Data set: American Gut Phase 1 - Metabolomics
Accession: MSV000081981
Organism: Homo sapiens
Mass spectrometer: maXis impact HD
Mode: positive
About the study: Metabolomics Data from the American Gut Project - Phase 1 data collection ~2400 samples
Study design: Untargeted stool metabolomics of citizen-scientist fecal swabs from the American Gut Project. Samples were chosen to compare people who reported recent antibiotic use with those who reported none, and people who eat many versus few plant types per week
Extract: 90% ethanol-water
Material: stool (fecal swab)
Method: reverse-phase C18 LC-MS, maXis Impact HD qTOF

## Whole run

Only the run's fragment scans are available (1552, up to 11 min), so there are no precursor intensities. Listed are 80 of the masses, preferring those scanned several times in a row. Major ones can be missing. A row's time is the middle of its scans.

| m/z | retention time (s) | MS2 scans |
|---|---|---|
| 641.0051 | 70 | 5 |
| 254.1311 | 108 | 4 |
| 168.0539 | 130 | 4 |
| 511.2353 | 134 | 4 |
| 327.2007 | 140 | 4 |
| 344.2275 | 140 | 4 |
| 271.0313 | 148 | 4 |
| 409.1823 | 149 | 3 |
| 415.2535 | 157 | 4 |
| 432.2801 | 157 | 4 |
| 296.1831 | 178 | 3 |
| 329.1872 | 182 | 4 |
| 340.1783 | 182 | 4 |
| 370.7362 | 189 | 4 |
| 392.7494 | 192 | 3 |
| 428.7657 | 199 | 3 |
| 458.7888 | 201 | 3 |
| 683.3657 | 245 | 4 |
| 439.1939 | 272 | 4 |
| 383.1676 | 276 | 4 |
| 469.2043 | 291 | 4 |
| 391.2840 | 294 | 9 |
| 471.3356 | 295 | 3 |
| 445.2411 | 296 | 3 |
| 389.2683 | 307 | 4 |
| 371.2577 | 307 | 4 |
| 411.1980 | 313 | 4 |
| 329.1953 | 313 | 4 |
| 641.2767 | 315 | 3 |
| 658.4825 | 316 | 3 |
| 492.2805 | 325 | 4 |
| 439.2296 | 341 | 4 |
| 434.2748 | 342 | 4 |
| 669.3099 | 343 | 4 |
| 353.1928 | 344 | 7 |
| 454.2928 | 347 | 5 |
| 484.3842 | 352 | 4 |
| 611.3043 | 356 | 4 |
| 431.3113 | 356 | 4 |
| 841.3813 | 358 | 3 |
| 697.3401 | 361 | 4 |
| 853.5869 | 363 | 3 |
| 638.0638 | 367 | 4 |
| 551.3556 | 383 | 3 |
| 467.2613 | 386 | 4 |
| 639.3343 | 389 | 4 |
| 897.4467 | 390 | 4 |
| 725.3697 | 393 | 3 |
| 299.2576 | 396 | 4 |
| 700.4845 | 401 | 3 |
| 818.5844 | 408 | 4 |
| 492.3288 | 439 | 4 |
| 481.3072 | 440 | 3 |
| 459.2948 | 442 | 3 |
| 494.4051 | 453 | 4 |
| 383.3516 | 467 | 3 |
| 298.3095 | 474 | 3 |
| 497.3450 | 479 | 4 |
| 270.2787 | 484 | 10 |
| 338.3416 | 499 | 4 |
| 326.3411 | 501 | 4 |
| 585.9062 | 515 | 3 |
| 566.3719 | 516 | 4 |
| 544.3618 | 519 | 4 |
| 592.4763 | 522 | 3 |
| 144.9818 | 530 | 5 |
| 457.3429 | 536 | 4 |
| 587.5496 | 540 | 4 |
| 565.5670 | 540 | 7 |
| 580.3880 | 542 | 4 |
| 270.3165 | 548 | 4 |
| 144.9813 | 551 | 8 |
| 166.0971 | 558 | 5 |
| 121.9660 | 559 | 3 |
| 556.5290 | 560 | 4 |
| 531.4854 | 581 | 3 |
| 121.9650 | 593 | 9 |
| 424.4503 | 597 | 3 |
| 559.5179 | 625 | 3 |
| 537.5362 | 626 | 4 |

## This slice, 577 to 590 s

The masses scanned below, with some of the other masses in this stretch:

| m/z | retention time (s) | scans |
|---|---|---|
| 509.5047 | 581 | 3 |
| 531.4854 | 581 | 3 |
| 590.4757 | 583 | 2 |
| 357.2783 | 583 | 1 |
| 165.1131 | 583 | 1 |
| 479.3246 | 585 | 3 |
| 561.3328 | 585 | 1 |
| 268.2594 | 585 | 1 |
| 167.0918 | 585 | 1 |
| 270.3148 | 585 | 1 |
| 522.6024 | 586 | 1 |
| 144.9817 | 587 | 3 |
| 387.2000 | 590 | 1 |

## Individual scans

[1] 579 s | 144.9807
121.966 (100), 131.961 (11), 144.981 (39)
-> Reads as inorganic or metal-containing ion.

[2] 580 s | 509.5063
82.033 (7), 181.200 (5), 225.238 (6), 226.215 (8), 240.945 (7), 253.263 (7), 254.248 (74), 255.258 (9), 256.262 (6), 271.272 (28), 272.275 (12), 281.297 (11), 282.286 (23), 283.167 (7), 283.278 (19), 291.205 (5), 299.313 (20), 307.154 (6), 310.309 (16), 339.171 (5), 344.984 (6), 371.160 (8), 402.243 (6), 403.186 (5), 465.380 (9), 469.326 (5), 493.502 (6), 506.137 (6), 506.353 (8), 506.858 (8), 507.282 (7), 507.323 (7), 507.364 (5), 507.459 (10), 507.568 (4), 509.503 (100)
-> Ion formula probably C32H65N2O2+. A better scan would help confirm this.

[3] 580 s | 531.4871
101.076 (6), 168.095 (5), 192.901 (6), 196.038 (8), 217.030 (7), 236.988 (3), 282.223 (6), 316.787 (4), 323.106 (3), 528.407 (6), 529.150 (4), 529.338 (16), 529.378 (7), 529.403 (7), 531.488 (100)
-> Ion formula probably C32H64N2NaO2+. Another ion of the same compound would help confirm this.

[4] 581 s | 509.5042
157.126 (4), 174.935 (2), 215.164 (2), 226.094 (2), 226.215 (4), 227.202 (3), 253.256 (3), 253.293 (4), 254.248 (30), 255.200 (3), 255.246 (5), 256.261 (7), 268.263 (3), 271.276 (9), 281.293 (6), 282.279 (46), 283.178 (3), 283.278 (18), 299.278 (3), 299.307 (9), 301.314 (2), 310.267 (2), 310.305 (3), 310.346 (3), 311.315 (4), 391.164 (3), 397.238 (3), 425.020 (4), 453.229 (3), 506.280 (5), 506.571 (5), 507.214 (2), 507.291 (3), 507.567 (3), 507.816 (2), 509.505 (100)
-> Ion formula probably C32H65N2O2+. Likely class: Fatty Acyls.
Possible structures for C32H64N2O2 [M+H]+ (probability):
- N-[2-(tetradecanoylamino)ethyl]hexadecanamide, CCCCCCCCCCCCCCCC(=O)NCCNC(=O)CCCCCCCCCCCCC 13%
- N-[4-(tetradecanoylamino)butyl]tetradecanamide, CCCCCCCCCCCCCC(=O)NCCCCNC(=O)CCCCCCCCCCCCC 4%
- none of these 83%
Annotated peaks:
- 509.505: C32H65N2O2+ precursor
- 310.346: C21H44N+
- 299.307: C18H39N2O+
- 282.279: C18H36NO+
- 281.293: C18H37N2+
- 268.263: C17H34NO+
- 254.248: C16H32NO+
- 226.215: C14H28NO+

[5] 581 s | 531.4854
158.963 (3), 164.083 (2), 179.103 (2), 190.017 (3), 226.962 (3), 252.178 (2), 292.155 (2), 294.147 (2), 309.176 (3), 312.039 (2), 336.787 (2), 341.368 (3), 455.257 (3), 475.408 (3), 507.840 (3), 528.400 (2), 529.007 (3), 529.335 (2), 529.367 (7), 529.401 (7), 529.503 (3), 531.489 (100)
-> Ion formula probably C32H64N2NaO2+. Another ion of the same compound would help confirm this.

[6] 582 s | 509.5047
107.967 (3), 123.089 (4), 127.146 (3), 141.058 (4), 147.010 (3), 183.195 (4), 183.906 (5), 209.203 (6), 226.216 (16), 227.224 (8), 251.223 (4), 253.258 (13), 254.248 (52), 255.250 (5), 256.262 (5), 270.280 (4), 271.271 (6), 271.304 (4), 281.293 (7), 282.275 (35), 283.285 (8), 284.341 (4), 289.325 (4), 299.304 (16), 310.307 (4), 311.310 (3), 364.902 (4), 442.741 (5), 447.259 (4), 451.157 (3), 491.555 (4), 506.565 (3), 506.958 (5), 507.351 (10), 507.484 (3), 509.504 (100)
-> Ion formula probably C32H65N2O2+. A better scan would help confirm this.
Possible structures for C32H64N2O2 [M+H]+ (probability):
- N-[2-(tetradecanoylamino)ethyl]hexadecanamide, CCCCCCCCCCCCCCCC(=O)NCCNC(=O)CCCCCCCCCCCCC 11%
- N-[4-(tetradecanoylamino)butyl]tetradecanamide, CCCCCCCCCCCCCC(=O)NCCCCNC(=O)CCCCCCCCCCCCC 3%
- none of these 86%
Annotated peaks:
- 509.504: C32H65N2O2+ precursor
- 299.304: C18H39N2O+
- 270.280: C17H36NO+
- 256.262: C16H34NO+
- 254.248: C16H32NO+
- 226.216: C14H28NO+

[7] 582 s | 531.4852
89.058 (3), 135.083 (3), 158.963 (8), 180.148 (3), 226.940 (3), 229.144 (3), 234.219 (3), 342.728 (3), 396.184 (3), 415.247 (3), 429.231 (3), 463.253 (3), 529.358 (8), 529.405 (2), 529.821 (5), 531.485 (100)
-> Ion formula probably C32H64N2NaO2+. Another ion of the same compound would help confirm this.

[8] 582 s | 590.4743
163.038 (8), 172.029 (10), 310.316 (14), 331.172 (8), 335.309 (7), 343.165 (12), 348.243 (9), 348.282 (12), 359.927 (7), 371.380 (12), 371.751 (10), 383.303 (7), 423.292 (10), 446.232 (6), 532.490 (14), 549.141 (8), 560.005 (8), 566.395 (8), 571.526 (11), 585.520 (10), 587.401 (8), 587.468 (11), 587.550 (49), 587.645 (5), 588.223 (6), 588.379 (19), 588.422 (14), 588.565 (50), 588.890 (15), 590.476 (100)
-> Ion formula probably C34H65NNaO5+. Another ion of the same compound would help confirm this. Much of the strong signal is not assigned to this ion.

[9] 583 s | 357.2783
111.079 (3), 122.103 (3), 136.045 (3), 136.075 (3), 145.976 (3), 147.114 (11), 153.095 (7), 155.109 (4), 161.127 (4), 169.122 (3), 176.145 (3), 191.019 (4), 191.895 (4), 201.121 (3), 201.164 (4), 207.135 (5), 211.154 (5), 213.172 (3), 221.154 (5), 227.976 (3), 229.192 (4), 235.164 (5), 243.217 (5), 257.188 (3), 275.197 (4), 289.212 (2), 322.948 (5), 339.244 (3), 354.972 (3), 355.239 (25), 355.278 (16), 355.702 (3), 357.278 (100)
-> Ion formula C24H37O2+; adduct and structure open. A better scan would help confirm this.

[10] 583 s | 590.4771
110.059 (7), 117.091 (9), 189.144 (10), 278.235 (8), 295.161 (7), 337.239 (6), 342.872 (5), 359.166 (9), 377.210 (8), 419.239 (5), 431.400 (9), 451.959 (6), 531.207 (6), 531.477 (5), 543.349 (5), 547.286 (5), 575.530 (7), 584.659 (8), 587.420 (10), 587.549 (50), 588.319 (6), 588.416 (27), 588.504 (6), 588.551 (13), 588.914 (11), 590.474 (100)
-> Ion formula probably C34H65NNaO5+. Another ion of the same compound would help confirm this.

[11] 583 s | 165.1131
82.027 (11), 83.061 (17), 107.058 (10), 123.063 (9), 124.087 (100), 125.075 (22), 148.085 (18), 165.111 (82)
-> Neutral losses: NH3 to 148.085. Ranked ion formulas (unconfirmed): C8H13N4+ 0.71. If right, neutral C8H12N4, [M+H]+. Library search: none.

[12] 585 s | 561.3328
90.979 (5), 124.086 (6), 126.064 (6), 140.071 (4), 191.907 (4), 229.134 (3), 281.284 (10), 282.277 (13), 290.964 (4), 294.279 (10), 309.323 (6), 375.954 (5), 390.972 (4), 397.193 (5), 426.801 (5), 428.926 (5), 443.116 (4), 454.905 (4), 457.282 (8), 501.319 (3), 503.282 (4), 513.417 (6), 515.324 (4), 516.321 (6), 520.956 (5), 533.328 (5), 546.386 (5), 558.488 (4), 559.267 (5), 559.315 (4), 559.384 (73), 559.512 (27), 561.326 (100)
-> By mass alone: 140.071 C7H10NO2+, 124.086 C6H10N3+. Formula: undetermined. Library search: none.

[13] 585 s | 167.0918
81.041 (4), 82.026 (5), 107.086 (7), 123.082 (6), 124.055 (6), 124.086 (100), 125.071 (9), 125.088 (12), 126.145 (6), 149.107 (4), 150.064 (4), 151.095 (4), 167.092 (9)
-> Ion formula probably C7H11N4O+. A better scan would help confirm this.
Possible structures for C7H10N4O [M+H]+ (probability):
- (2,6-dimethylpyrimidin-4-yl)urea, Cc1cc(NC(N)=O)nc(C)n1 14%
- none of these 86%
Annotated peaks:
- 167.092: C7H11N4O+ precursor
- 125.071: C6H9N2O+
- 124.086: C6H10N3+

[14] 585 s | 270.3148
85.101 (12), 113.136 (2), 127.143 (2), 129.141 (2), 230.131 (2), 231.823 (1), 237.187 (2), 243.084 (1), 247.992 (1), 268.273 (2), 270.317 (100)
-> Ion formula C18H40N+; adduct and structure open.

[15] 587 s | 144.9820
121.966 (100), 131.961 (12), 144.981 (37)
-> Reads as inorganic or metal-containing ion.

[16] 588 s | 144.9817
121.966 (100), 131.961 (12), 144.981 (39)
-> Reads as inorganic or metal-containing ion.

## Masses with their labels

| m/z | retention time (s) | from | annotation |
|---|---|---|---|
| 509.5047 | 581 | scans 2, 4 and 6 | tentatively C32H65N2O2+ |
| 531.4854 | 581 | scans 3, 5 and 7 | tentatively C32H64N2NaO2+ |
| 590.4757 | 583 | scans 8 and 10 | tentatively C34H65NNaO5+ (the spectrum may be mixed) |
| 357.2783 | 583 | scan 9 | probably C24H37O2+ |
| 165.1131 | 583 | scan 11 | unknown |
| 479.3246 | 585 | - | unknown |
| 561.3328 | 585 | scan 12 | unknown |
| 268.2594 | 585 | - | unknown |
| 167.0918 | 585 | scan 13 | tentatively C7H11N4O+ |
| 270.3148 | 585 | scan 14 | probably C18H40N+ |
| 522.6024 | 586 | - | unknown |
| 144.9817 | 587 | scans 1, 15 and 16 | probably an inorganic or metal-containing ion |
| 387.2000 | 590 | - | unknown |